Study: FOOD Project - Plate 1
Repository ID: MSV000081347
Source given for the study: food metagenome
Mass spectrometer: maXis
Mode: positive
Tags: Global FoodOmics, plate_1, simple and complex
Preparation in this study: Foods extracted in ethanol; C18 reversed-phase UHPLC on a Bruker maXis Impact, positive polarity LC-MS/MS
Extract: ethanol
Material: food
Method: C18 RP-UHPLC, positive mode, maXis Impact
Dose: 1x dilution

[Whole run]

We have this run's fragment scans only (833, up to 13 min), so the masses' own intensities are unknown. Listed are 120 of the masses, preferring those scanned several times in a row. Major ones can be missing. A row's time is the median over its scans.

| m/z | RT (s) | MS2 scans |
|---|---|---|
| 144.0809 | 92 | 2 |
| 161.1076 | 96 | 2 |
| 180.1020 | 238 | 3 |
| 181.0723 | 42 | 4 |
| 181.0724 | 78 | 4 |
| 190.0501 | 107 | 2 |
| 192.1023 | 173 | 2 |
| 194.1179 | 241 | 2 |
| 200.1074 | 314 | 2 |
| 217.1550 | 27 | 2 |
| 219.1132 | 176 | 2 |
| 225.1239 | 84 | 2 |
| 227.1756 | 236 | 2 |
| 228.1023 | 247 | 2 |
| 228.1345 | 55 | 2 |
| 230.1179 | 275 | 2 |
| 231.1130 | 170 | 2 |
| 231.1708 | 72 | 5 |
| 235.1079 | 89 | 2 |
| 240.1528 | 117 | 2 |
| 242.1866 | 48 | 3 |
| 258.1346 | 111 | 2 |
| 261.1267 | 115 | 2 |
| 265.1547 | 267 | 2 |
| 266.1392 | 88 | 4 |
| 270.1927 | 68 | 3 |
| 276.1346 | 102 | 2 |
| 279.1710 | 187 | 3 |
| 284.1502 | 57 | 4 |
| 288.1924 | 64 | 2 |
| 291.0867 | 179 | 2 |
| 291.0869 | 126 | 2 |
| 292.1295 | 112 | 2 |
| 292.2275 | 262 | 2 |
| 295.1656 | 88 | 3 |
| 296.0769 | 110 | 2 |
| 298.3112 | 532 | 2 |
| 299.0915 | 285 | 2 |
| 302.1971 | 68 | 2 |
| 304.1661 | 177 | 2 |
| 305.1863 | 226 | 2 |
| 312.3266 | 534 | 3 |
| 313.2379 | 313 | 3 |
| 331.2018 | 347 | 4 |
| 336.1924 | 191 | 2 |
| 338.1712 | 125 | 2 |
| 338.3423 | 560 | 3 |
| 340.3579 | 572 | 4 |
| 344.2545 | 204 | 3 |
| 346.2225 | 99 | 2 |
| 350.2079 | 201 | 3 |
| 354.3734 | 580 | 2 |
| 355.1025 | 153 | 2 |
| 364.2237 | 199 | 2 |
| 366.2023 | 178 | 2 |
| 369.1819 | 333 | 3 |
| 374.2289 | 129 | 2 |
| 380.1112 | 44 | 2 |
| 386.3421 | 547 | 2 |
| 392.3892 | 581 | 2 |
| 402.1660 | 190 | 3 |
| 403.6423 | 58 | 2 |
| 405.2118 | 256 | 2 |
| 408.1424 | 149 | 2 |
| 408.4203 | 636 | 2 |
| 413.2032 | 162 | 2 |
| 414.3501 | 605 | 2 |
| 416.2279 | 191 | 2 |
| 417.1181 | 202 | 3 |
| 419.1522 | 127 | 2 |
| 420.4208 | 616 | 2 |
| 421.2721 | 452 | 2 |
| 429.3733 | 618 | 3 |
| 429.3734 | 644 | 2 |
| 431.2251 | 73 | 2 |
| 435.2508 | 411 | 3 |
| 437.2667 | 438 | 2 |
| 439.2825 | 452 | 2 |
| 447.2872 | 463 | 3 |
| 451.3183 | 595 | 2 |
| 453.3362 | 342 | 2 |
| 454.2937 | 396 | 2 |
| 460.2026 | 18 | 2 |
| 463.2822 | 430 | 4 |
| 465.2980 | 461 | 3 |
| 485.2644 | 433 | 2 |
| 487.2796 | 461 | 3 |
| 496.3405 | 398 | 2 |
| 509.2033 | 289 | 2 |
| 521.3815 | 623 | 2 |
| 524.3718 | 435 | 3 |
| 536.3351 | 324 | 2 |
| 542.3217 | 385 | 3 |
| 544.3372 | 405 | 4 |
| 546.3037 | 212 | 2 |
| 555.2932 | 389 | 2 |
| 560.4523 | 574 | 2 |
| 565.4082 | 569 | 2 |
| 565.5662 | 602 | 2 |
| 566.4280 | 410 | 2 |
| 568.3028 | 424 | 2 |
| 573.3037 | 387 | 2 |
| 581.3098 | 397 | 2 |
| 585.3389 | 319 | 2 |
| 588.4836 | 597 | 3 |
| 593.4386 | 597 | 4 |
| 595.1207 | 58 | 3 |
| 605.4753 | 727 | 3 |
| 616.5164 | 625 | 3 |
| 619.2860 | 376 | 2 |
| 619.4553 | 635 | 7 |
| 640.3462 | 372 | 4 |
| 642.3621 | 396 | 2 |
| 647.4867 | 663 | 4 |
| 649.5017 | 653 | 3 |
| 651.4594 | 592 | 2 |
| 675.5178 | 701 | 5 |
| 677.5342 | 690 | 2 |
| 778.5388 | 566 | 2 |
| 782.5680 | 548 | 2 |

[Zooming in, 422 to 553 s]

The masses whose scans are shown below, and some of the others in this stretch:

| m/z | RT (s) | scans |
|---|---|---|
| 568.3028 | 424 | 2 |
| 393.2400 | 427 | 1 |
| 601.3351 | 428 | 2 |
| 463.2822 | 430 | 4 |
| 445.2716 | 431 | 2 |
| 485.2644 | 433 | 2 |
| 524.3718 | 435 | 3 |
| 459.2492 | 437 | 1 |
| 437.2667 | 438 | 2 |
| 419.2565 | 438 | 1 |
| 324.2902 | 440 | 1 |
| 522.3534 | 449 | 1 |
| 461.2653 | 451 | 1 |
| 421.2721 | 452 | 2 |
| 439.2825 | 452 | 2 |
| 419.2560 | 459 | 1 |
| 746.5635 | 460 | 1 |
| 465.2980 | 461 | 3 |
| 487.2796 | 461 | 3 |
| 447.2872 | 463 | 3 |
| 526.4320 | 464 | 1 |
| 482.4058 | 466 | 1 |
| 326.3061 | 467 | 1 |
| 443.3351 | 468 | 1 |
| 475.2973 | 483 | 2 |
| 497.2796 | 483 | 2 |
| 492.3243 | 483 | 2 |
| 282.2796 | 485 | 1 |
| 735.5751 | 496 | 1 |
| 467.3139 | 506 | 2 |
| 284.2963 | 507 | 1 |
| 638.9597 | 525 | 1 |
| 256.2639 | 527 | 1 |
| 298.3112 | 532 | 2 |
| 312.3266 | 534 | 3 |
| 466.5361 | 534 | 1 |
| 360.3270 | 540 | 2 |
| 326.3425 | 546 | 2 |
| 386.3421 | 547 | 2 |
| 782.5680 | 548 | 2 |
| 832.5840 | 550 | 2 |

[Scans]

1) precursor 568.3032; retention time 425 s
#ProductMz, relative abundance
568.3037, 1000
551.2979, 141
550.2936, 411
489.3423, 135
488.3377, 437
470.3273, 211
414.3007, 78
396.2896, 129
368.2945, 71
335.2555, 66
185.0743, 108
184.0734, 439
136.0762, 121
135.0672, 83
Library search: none. No confident formula. Losses from the precursor: H2O to 550.2936, HPO3 to 488.3377, H3PO4 to 470.3273. Small ions: 136.0762 C8H10NO+. Possible markers: 136.0762 (tyrosine immonium).

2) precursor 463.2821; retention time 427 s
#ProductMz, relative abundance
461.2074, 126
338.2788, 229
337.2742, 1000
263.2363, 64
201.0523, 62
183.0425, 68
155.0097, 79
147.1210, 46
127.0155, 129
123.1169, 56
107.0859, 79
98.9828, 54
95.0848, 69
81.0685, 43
[M+H]+ of C23H43O7P; a weak lead is CCCCCC=CCC=CCCCCCCCC(=O)OCC(O)COP(=O)(O)OCC or something close to it. Confidence 0.52.
Chance of each structure for C23H43O7P [M+H]+: 41% CCCCCC=CCC=CCCCCCCCC(=O)OCC(O)COP(=O)(O)OCC; 5% CCCCCC=CCC=CCCCCCCCC(=O)OC(CO)COP(=O)(O)OCC (in silico); 54% something else
Peak formulas, by exact mass: m/z 337.2742 C21H37O3+ (C2H7O4P lost); m/z 263.2363 C18H31O+; m/z 201.0523 C5H14O6P+; m/z 183.0425 C5H12O5P+; m/z 155.0097 C3H8O5P+; m/z 127.0155 C2H8O4P+; m/z 123.1169 C9H15+; m/z 107.0859 C8H11+; m/z 95.0848 C7H11+

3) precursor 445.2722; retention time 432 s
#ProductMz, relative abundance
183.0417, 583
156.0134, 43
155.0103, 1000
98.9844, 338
Elutes with scan 2, and together they fit one molecule, C23H43O7P, as [M+H]+ there and [M+H-H2O]+ here. So this ion is probably C23H42O6P+.
Peak formulas, by exact mass: m/z 183.0417 C5H12O5P+; m/z 155.0103 C3H8O5P+; m/z 98.9844 H4O4P+

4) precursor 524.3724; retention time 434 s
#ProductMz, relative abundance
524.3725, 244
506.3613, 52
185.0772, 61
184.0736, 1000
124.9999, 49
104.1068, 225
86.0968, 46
Fragments are those of a lysophosphatidylcholine. Mass fits LPC 18:0, C26H54NO7P, as [M+H]+.
Peak formulas, by exact mass: m/z 524.3725 precursor; m/z 506.3613 C26H53NO6P+ (H2O lost); m/z 184.0736 C5H15NO4P+; m/z 124.9999 C2H6O4P+; m/z 104.1068 C5H14NO+; m/z 86.0968 C5H12N+

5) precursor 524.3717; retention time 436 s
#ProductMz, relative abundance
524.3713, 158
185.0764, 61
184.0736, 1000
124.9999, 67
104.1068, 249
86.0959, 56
lysophosphatidylcholine; LPC 18:0; C26H54NO7P; [M+H]+.
Peak formulas, by exact mass: m/z 524.3713 precursor; m/z 184.0736 C5H15NO4P+; m/z 124.9999 C2H6O4P+; m/z 104.1068 C5H14NO+; m/z 86.0959 C5H12N+

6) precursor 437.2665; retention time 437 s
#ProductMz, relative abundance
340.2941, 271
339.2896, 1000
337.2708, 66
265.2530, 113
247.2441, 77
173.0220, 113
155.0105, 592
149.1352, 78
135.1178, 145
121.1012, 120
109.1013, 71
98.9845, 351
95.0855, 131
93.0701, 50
[M+H]+ of LPA 18:1, C21H41O7P; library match, given at the level the spectrum supports. The chain is known only by its carbons and double bonds.
Peak formulas, by exact mass: m/z 339.2896 C21H39O3+ (H3PO4 lost); m/z 265.2530 C18H33O+ (C3H9O6P lost); m/z 173.0220 C3H10O6P+; m/z 155.0105 C3H8O5P+; m/z 135.1178 C10H15+; m/z 121.1012 C9H13+; m/z 109.1013 C8H13+; m/z 98.9845 H4O4P+; m/z 95.0855 C7H11+; m/z 93.0701 C7H9+

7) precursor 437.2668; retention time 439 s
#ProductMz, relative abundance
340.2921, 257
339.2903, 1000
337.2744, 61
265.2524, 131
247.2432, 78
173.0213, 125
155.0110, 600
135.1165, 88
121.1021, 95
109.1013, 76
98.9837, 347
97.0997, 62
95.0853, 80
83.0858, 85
[M+H]+ of C21H41O7P. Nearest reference: LPA 18:1; the fit is partial.
Peak formulas, by exact mass: m/z 339.2903 C21H39O3+ (H3PO4 lost); m/z 265.2524 C18H33O+ (C3H9O6P lost); m/z 247.2432 C18H31+; m/z 173.0213 C3H10O6P+; m/z 155.0110 C3H8O5P+; m/z 135.1165 C10H15+; m/z 121.1021 C9H13+; m/z 109.1013 C8H13+; m/z 98.9837 H4O4P+; m/z 95.0853 C7H11+; m/z 83.0858 C6H11+

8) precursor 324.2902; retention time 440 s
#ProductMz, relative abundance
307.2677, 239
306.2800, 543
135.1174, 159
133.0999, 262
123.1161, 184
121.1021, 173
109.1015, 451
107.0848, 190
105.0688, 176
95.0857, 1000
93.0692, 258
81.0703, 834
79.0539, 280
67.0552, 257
C20H38NO2+; most likely C20H37NO2 as [M+H]+. No structure assigned. Confidence 0.98.
Peak formulas, by exact mass: m/z 306.2800 C20H36NO+ (H2O lost); m/z 135.1174 C10H15+ (C10H23NO2 lost); m/z 123.1161 C9H15+; m/z 121.1021 C9H13+; m/z 109.1015 C8H13+; m/z 107.0848 C8H11+; m/z 95.0857 C7H11+; m/z 93.0692 C7H9+; m/z 81.0703 C6H9+; m/z 79.0539 C6H7+; m/z 67.0552 C5H7+

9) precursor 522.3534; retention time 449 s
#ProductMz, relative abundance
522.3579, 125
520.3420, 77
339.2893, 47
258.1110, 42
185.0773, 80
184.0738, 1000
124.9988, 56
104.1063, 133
The ion is C26H53NO7P+. Confidence 1.00. Likely class: Glycerophospholipids.
Peak formulas, by exact mass: m/z 522.3579 precursor; m/z 339.2893 C21H39O3+ (C5H14NO4P lost); m/z 258.1110 C8H21NO6P+; m/z 184.0738 C5H15NO4P+; m/z 104.1063 C5H14NO+

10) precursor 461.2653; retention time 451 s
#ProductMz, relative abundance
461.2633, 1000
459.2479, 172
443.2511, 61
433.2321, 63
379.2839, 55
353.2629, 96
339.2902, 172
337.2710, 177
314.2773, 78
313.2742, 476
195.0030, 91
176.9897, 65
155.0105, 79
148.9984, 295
[M+Na]+ of C21H43O7P; a weak lead is CCCCCCCCCCCCCCCC(=O)OCC(O)COP(=O)(O)OCC or something close to it. Confidence 0.64.
Peak formulas, by exact mass: m/z 461.2633 precursor; m/z 433.2321 C19H39NaO7P+ (C2H4 lost); m/z 337.2710 C19H38NaO3+ (C2H5O4P lost); m/z 313.2742 C19H37O3+ (C2H6NaO4P lost); m/z 195.0030 C3H9NaO6P+; m/z 148.9984 C2H7NaO4P+

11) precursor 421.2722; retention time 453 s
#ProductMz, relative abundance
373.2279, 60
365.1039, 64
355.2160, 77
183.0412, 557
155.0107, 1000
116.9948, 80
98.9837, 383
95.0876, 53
The ion is C21H42O6P+. This ion alone may not settle the call. Confidence 0.92.
Peak formulas, by exact mass: m/z 183.0412 C5H12O5P+; m/z 155.0107 C3H8O5P+; m/z 98.9837 H4O4P+

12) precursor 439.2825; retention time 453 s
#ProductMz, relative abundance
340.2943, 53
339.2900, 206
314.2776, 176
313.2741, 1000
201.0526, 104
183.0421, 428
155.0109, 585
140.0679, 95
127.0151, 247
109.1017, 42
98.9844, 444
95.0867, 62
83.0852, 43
Elutes with scan 10, and together they fit one molecule, C21H43O7P, as [M+Na]+ there and [M+H]+ here. [M+H]+ of C21H43O7P; a weak lead is CCCCCCCCCCCCCCCC(=O)OCC(O)COP(=O)(O)OCC or something close to it. Confidence 0.67. Likely class: Glycerophospholipids.
Peak formulas, by exact mass: m/z 339.2900 C21H39O3+; m/z 313.2741 C19H37O3+ (C2H7O4P lost); m/z 201.0526 C5H14O6P+; m/z 183.0421 C5H12O5P+; m/z 155.0109 C3H8O5P+; m/z 127.0151 C2H8O4P+; m/z 109.1017 C8H13+; m/z 98.9844 H4O4P+; m/z 83.0852 C6H11+

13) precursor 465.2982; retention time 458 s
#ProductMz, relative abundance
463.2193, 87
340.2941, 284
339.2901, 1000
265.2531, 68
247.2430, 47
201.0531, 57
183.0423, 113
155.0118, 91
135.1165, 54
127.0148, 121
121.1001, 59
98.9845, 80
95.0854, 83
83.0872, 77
C23H46O7P+; most likely C23H45O7P as [M+H]+. No structure assigned. Confidence 0.97. Likely class: Glycerophospholipids.
Chance of each structure for C23H45O7P [M+H]+: 48% CCCCCCCCC=CCCCCCCCC(=O)OCC(O)COP(=O)(O)OCC; 19% CCCCCCCCC=CCCCCCCCC(=O)OCC(O)COP(=O)(OC)OC; 33% something else
Peak formulas, by exact mass: m/z 339.2901 C21H39O3+ (C2H7O4P lost); m/z 265.2531 C18H33O+; m/z 247.2430 C18H31+; m/z 201.0531 C5H14O6P+; m/z 183.0423 C5H12O5P+; m/z 135.1165 C10H15+; m/z 127.0148 C2H8O4P+; m/z 98.9845 H4O4P+; m/z 95.0854 C7H11+

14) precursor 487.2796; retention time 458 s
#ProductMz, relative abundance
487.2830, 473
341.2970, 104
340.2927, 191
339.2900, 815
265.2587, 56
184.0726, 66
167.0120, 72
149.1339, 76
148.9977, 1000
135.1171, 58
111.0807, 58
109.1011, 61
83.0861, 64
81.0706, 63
Elutes with scan 13, and the two masses fit one molecule, C23H45O7P, as [M+H]+ there and [M+Na]+ here. That would make the ion C23H45NaO7P+.
Chance of each structure for C23H45O7P [M+Na]+: 45% CCCCCCCCC=CCCCCCCCC(=O)OCC(O)COP(=O)(O)OCC; 25% CCCCCCCCC=CCCCCCCCC(=O)OCC(O)COP(=O)(OC)OC; 30% something else
Peak formulas, by exact mass: m/z 487.2830 precursor; m/z 339.2900 C21H39O3+ (C2H6NaO4P lost); m/z 148.9977 C2H7NaO4P+; m/z 135.1171 C10H15+; m/z 111.0807 C7H11O+; m/z 109.1011 C8H13+; m/z 83.0861 C6H11+; m/z 81.0706 C6H9+

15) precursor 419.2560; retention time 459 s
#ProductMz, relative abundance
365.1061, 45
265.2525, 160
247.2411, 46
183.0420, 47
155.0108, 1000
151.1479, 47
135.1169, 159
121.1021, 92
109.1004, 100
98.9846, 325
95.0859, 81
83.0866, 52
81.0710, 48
The ion is C21H40O6P+. Confidence 0.95.
Peak formulas, by exact mass: m/z 265.2525 C18H33O+ (C3H7O5P lost); m/z 183.0420 C5H12O5P+; m/z 155.0108 C3H8O5P+; m/z 151.1479 C11H19+; m/z 135.1169 C10H15+; m/z 121.1021 C9H13+; m/z 109.1004 C8H13+; m/z 98.9846 H4O4P+; m/z 95.0859 C7H11+

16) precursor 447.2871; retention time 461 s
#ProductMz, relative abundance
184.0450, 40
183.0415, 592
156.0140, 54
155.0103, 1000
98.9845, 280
Comes out with scan 13, and together they fit one molecule, C23H45O7P, as [M+H]+ there and [M+H-H2O]+ here. That would make the ion C23H44O6P+.
Peak formulas, by exact mass: m/z 183.0415 C5H12O5P+; m/z 155.0103 C3H8O5P+; m/z 98.9845 H4O4P+

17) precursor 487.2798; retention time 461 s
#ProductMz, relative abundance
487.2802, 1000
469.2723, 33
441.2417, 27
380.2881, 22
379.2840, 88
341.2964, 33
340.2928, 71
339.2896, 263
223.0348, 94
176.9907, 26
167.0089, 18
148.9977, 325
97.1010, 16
Comes out with scan 13, and the two masses fit one molecule, C23H45O7P, as [M+H]+ there and [M+Na]+ here. So this ion is probably C23H45NaO7P+.
Peak formulas, by exact mass: m/z 487.2802 precursor; m/z 379.2840 C23H39O4+; m/z 339.2896 C21H39O3+ (C2H6NaO4P lost); m/z 223.0348 C5H13NaO6P+; m/z 148.9977 C2H7NaO4P+

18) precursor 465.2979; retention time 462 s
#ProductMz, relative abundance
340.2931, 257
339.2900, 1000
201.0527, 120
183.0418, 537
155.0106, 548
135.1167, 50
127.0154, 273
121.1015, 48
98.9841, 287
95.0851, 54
[M+H]+ of C23H45O7P; a weak lead is CCCCCCCCC=CCCCCCCCC(=O)OCC(O)COP(=O)(O)OCC or something close to it. Confidence 0.51. Likely class: Glycerophospholipids.
Peak formulas, by exact mass: m/z 339.2900 C21H39O3+ (C2H7O4P lost); m/z 201.0527 C5H14O6P+; m/z 183.0418 C5H12O5P+; m/z 155.0106 C3H8O5P+; m/z 135.1167 C10H15+; m/z 127.0154 C2H8O4P+; m/z 121.1015 C9H13+; m/z 98.9841 H4O4P+; m/z 95.0851 C7H11+

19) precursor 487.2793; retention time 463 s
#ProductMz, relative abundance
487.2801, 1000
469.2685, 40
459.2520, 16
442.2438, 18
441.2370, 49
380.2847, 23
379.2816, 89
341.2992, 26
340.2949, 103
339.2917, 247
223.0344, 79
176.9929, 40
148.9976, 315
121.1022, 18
Comes out with scan 18, and together they fit one molecule, C23H45O7P, as [M+H]+ there and [M+Na]+ here. So this ion is probably C23H45NaO7P+.
Chance of each structure for C23H45O7P [M+Na]+: 45% CCCCCCCCC=CCCCCCCCC(=O)OCC(O)COP(=O)(O)OCC; 25% CCCCCCCCC=CCCCCCCCC(=O)OCC(O)COP(=O)(OC)OC; 30% something else
Peak formulas, by exact mass: m/z 487.2801 precursor; m/z 469.2685 C23H43NaO6P+ (H2O lost); m/z 441.2370 C21H39NaO6P+ (C2H6O lost); m/z 379.2816 C21H40NaO4+ (C2H5O3P lost); m/z 223.0344 C5H13NaO6P+; m/z 176.9929 C3H7NaO5P+; m/z 148.9976 C2H7NaO4P+; m/z 121.1022 C9H13+

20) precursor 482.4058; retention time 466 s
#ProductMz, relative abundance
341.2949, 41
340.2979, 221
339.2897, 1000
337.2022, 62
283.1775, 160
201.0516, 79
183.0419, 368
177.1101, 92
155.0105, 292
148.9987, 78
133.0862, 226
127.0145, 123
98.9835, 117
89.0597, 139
The ion is C25H56NO7+. This scan alone may not settle the call. Much of the strong signal is not assigned to this ion.

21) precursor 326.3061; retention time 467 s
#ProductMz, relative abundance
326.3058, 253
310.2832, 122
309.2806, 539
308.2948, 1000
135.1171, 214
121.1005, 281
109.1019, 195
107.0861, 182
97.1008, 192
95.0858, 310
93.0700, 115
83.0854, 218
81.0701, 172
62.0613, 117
A weak lead: NAE 18:1, C20H39NO2, [M+H]+. Confidence 0.52.
Peak formulas, by exact mass: m/z 326.3058 precursor; m/z 308.2948 C20H38NO+ (H2O lost); m/z 135.1171 C10H15+; m/z 121.1005 C9H13+; m/z 109.1019 C8H13+; m/z 107.0861 C8H11+; m/z 97.1008 C7H13+; m/z 95.0858 C7H11+; m/z 93.0700 C7H9+; m/z 83.0854 C6H11+; m/z 81.0701 C6H9+

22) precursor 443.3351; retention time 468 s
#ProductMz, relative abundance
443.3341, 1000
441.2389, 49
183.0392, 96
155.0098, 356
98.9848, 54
Ion formula probably C23H48NaO6+. This ion alone may not settle the call.

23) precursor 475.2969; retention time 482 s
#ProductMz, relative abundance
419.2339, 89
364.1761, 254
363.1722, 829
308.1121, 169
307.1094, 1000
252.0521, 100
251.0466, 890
C28H44O4P+; most likely C28H43O4P as [M+H]+. No structure assigned. Confidence 0.90. Likely class: Organic phosphoric acids and derivatives.
Peak formulas, by exact mass: m/z 419.2339 C24H36O4P+ (C4H8 lost); m/z 363.1722 C20H28O4P+ (C8H16 lost); m/z 307.1094 C16H20O4P+ (C12H24 lost); m/z 251.0466 C12H12O4P+

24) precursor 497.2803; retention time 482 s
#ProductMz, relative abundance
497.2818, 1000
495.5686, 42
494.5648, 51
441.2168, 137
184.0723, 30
Elutes with scan 23, and together they fit one molecule, C28H43O4P, as [M+H]+ there and [M+Na]+ here. Tentatively bis(2,4-ditert-butylphenyl) hydrogen phosphate, CC(C)(C)c1ccc(OP(=O)(O)Oc2ccc(C(C)(C)C)cc2C(C)(C)C)c(C(C)(C)C)c1 (C28H43O4P, [M+Na]+). Confidence 0.50. Likely class: Organic phosphoric acids and derivatives. This ion alone may not settle the call.
Peak formulas, by exact mass: m/z 497.2818 precursor; m/z 441.2168 C24H35NaO4P+ (C4H8 lost)

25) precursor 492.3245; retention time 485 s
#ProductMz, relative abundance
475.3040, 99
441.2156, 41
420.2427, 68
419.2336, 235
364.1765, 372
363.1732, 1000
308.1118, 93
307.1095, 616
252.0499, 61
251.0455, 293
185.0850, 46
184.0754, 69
Appears at about the same time as scan 24, and the two masses fit one molecule, C28H43O4P, as [M+Na]+ there and [M+NH4]+ here. Tentatively bis(2,4-ditert-butylphenyl) hydrogen phosphate, CC(C)(C)c1ccc(OP(=O)(O)Oc2ccc(C(C)(C)C)cc2C(C)(C)C)c(C(C)(C)C)c1 (C28H43O4P, [M+NH4]+). Confidence 0.63. Likely class: Organic phosphoric acids and derivatives.
Chance of each structure for C28H43O4P [M+NH4]+: 63% bis(2,4-ditert-butylphenyl) hydrogen phosphate, CC(C)(C)c1ccc(OP(=O)(O)Oc2ccc(C(C)(C)C)cc2C(C)(C)C)c(C(C)(C)C)c1; 4% bis(2,6-ditert-butylphenyl) hydrogen phosphate, CC(C)(C)c1cccc(C(C)(C)C)c1OP(=O)(O)Oc1c(C(C)(C)C)cccc1C(C)(C)C; 3% bis(3,5-ditert-butylphenyl) hydrogen phosphate, CC(C)(C)c1cc(OP(=O)(O)Oc2cc(C(C)(C)C)cc(C(C)(C)C)c2)cc(C(C)(C)C)c1; 30% something else
Peak formulas, by exact mass: m/z 419.2336 C24H36O4P+ (C4H11N lost); m/z 363.1732 C20H28O4P+ (C8H19N lost); m/z 307.1095 C16H20O4P+ (C12H27N lost); m/z 184.0754 C12H10NO+

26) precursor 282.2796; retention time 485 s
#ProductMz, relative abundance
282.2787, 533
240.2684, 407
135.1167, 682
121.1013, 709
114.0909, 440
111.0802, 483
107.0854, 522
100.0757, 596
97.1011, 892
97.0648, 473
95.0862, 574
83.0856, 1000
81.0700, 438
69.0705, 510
C18H36NO+; most likely C18H35NO as [M+H]+. No structure assigned. Confidence 0.94. Likely class: Fatty Acyls.
Peak formulas, by exact mass: m/z 282.2787 precursor; m/z 240.2684 C16H34N+ (C2H2O lost); m/z 135.1167 C10H15+; m/z 121.1013 C9H13+; m/z 114.0909 C6H12NO+ (C12H24 lost); m/z 111.0802 C7H11O+ (C11H25N lost); m/z 107.0854 C8H11+; m/z 100.0757 C5H10NO+ (C13H26 lost); m/z 97.1011 C7H13+ (C11H23NO lost); m/z 97.0648 C6H9O+ (C12H27N lost); m/z 95.0862 C7H11+ (C11H25NO lost); m/z 83.0856 C6H11+ (C12H25NO lost); m/z 81.0700 C6H9+; m/z 69.0705 C5H9+

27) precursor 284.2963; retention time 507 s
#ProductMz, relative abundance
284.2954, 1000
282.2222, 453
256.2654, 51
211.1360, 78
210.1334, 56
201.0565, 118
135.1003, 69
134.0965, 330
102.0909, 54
Ion formula probably C18H38NO+.

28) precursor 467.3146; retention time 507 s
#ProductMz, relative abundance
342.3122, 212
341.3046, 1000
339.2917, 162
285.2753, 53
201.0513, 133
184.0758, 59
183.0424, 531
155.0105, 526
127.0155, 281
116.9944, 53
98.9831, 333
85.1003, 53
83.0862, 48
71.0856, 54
C23H48O7P+; most likely C23H47O7P as [M+H]+. No structure assigned. Confidence 0.92. Likely class: Glycerophospholipids.
Chance of each structure for C23H47O7P [M+H]+: 20% CCCCCCCCCCCCCCCCCC(=O)OCC(O)COP(=O)(O)OCC (in silico); 80% something else
Peak formulas, by exact mass: m/z 341.3046 C21H41O3+ (C2H7O4P lost); m/z 183.0424 C5H12O5P+; m/z 155.0105 C3H8O5P+; m/z 127.0155 C2H8O4P+; m/z 83.0862 C6H11+; m/z 71.0856 C5H11+

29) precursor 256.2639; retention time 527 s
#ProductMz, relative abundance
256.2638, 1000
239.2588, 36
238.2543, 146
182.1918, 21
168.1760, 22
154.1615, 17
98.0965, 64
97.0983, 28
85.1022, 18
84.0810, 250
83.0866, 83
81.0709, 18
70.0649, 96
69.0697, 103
C16H34NO+; most likely C16H33NO as [M+H]+. No structure assigned. Confidence 0.98.
Peak formulas, by exact mass: m/z 256.2638 precursor; m/z 98.0965 C6H12N+ (C10H22O lost); m/z 85.1022 C6H13+ (C10H21NO lost); m/z 84.0810 C5H10N+ (C11H24O lost); m/z 81.0709 C6H9+; m/z 70.0649 C4H8N+ (C12H26O lost); m/z 69.0697 C5H9+ (C11H25NO lost)

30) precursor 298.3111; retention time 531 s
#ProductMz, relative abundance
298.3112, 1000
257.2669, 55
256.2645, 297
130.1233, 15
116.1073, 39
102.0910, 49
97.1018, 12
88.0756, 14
C19H40NO+; most likely C19H39NO as [M+H]+. No structure assigned. Confidence 0.84.
Peak formulas, by exact mass: m/z 298.3112 precursor; m/z 256.2645 C16H34NO+ (C3H6 lost); m/z 130.1233 C7H16NO+ (C12H24 lost); m/z 116.1073 C6H14NO+ (C13H26 lost); m/z 102.0910 C5H12NO+ (C14H28 lost); m/z 97.1018 C7H13+; m/z 88.0756 C4H10NO+

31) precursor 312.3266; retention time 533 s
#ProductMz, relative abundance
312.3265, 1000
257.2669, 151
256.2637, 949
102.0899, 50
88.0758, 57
C20H42NO+; most likely C20H41NO as [M+H]+. No structure assigned. Confidence 0.99.
Chance of each structure for C20H41NO [M+H]+: 9% Palmitamide, N-isobutyl-, CCCCCCCCCCCCCCCC(=O)NCC(C)C; 8% N-butylhexadecanamide, CCCCCCCCCCCCCCCC(=O)NCCCC; 83% something else
Peak formulas, by exact mass: m/z 312.3265 precursor; m/z 256.2637 C16H34NO+ (C4H8 lost); m/z 88.0758 C4H10NO+

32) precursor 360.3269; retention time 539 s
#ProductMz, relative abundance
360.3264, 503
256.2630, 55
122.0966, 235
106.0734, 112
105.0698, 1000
C24H42NO+; most likely C24H41NO as [M+H]+. No structure assigned. Confidence 0.98. Likely class: Fatty Acyls.
Peak formulas, by exact mass: m/z 360.3264 precursor; m/z 256.2630 C16H34NO+ (C8H8 lost); m/z 122.0966 C8H12N+; m/z 105.0698 C8H9+

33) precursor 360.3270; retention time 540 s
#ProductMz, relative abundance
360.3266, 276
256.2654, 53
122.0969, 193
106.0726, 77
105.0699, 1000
C24H42NO+; most likely C24H41NO as [M+H]+. No structure assigned. Confidence 0.98. Likely class: Fatty Acyls.
Peak formulas, by exact mass: m/z 360.3266 precursor; m/z 122.0969 C8H12N+; m/z 105.0699 C8H9+

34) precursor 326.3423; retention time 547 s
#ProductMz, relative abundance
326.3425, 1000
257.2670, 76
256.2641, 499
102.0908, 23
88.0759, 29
C21H44NO+; most likely C21H43NO as [M+H]+. No structure assigned. Confidence 1.00. Likely class: Fatty Acyls.
Chance of each structure for C21H43NO [M+H]+: 16% amylamine-C16:0, CCCCCCCCCCCCCCCC(=O)NCCCCC; 10% N-(3-methylbutyl)hexadecanamide, CCCCCCCCCCCCCCCC(=O)NCCC(C)C; 6% CCCCCCCCCCCCCCCC(=O)NCC(C)CC (in silico); 68% something else
Peak formulas, by exact mass: m/z 326.3425 precursor; m/z 256.2641 C16H34NO+ (C5H10 lost); m/z 102.0908 C5H12NO+; m/z 88.0759 C4H10NO+

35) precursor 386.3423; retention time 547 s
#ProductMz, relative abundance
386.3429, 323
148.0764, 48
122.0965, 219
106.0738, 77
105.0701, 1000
A weak lead: FA 18:1 amide of phenethylamine, C26H43NO, [M+H]+. Confidence 0.52.
Peak formulas, by exact mass: m/z 386.3429 precursor; m/z 148.0764 C9H10NO+; m/z 122.0965 C8H12N+; m/z 105.0701 C8H9+

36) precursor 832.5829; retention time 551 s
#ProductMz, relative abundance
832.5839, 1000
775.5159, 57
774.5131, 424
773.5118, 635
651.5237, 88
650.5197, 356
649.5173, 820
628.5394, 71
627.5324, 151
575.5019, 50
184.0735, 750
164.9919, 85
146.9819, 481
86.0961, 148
Ion formula probably C46H84NNaO8P+. Confidence 0.61. Likely class: Glycerophospholipids.
Peak formulas, by exact mass: m/z 832.5839 precursor; m/z 773.5118 C43H75NaO8P+ (C3H9N lost); m/z 628.5394 C35H76NNaO4P+; m/z 627.5324 C39H72NaO4+; m/z 164.9919 C2H7NaO5P+; m/z 146.9819 C2H5NaO4P+; m/z 86.0961 C5H12N+

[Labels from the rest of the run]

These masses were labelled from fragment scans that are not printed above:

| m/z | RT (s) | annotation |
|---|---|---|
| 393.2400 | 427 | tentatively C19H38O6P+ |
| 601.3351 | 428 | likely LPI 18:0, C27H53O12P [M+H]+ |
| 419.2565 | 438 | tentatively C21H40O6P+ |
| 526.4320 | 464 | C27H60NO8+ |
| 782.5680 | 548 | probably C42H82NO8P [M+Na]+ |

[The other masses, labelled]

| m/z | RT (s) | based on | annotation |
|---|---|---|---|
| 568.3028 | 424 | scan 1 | unassigned |
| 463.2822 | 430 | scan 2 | tentatively CCCCCC=CCC=CCCCCCCCC(=O)OCC(O)COP(=O)(O)OCC or an isomer, C23H43O7P [M+H]+ |
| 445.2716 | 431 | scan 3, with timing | probably [M+H-H2O]+ of the molecule that gives 463.2822 (tentatively CCCCCC=CCC=CCCCCCCCC(=O)OCC(O)COP(=O)(O)OCC or an isomer) |
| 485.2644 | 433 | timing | probably [M+Na]+ of the molecule that gives 463.2822 (tentatively CCCCCC=CCC=CCCCCCCCC(=O)OCC(O)COP(=O)(O)OCC or an isomer) |
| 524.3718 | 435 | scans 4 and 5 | LPC 18:0, C26H54NO7P [M+H]+ |
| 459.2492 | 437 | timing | probably [M+Na]+ of the molecule that gives 437.2667 (putatively LPA 18:1) |
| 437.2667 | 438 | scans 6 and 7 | putatively LPA 18:1, C21H41O7P [M+H]+ |
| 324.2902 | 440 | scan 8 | probably C20H37NO2 [M+H]+ |
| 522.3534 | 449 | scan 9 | C26H53NO7P+ |
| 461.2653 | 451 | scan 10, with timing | probably [M+Na]+ of the molecule that gives 439.2825 (tentatively CCCCCCCCCCCCCCCC(=O)OCC(O)COP(=O)(O)OCC or an isomer) |
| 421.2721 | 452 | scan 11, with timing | probably [M+H-H2O]+ of the molecule that gives 439.2825 (tentatively CCCCCCCCCCCCCCCC(=O)OCC(O)COP(=O)(O)OCC or an isomer) |
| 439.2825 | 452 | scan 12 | tentatively CCCCCCCCCCCCCCCC(=O)OCC(O)COP(=O)(O)OCC or an isomer, C21H43O7P [M+H]+ |
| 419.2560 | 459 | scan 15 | C21H40O6P+ |
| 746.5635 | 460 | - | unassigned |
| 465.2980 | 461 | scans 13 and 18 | tentatively CCCCCCCCC=CCCCCCCCC(=O)OCC(O)COP(=O)(O)OCC or an isomer, C23H45O7P [M+H]+ |
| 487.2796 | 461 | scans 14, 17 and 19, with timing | probably [M+Na]+ of the molecule that gives 465.2980 (tentatively CCCCCCCCC=CCCCCCCCC(=O)OCC(O)COP(=O)(O)OCC or an isomer) |
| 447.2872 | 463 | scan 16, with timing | probably [M+H-H2O]+ of the molecule that gives 465.2980 (tentatively CCCCCCCCC=CCCCCCCCC(=O)OCC(O)COP(=O)(O)OCC or an isomer) |
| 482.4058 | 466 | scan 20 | probably C25H56NO7+ (the spectrum may be mixed) |
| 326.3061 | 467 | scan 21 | tentatively NAE 18:1, C20H39NO2 [M+H]+ |
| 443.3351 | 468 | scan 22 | tentatively C23H48NaO6+ |
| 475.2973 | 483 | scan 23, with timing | probably [M+H]+ of the molecule that gives 492.3243 (C28H43O4P), usually a lab contaminant |
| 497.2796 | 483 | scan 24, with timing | probably [M+Na]+ of the molecule that gives 492.3243 (C28H43O4P), usually a lab contaminant |
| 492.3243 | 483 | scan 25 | tentatively bis(2,4-ditert-butylphenyl) hydrogen phosphate, C28H43O4P [M+NH4]+, usually a lab contaminant |
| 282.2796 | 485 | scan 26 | probably C18H35NO [M+H]+ |
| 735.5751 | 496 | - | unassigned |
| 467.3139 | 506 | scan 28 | probably C23H47O7P [M+H]+ |
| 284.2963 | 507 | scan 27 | tentatively C18H38NO+ |
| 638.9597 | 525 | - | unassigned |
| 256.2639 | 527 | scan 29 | probably C16H33NO [M+H]+ |
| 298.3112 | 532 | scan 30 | probably C19H39NO [M+H]+ |
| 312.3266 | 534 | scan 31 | probably C20H41NO [M+H]+ |
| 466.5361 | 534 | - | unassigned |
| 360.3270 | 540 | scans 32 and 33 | probably C24H41NO [M+H]+ |
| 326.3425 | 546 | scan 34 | probably C21H43NO [M+H]+ |
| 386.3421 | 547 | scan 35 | tentatively FA 18:1 amide of phenethylamine, C26H43NO [M+H]+ |
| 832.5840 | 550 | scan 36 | tentatively C46H84NNaO8P+ |

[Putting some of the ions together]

- At 430 s, 3 masses probably come from one molecule, tentatively CCCCCC=CCC=CCCCCCCCC(=O)OCC(O)COP(=O)(O)OCC or an isomer (C23H43O7P): 463.2822 [M+H]+, 485.2644 [M+Na]+ and 445.2716 [M+H-H2O]+.
- At 438 s, 2 masses probably come from one molecule, putatively LPA 18:1 (C21H41O7P): 437.2667 [M+H]+ and 459.2492 [M+Na]+.
- At 452 s, 3 masses probably come from one molecule, tentatively CCCCCCCCCCCCCCCC(=O)OCC(O)COP(=O)(O)OCC or an isomer (C21H43O7P): 439.2825 [M+H]+, 461.2653 [M+Na]+ and 421.2721 [M+H-H2O]+.
- At 461 s, 3 masses probably come from one molecule, tentatively CCCCCCCCC=CCCCCCCCC(=O)OCC(O)COP(=O)(O)OCC or an isomer (C23H45O7P): 465.2980 [M+H]+, 487.2796 [M+Na]+ and 447.2872 [M+H-H2O]+.
- At 483 s, 3 masses probably come from one molecule, tentatively bis(2,4-ditert-butylphenyl) hydrogen phosphate (C28H43O4P), usually a lab contaminant: 492.3243 [M+NH4]+, 475.2973 [M+H]+ and 497.2796 [M+Na]+.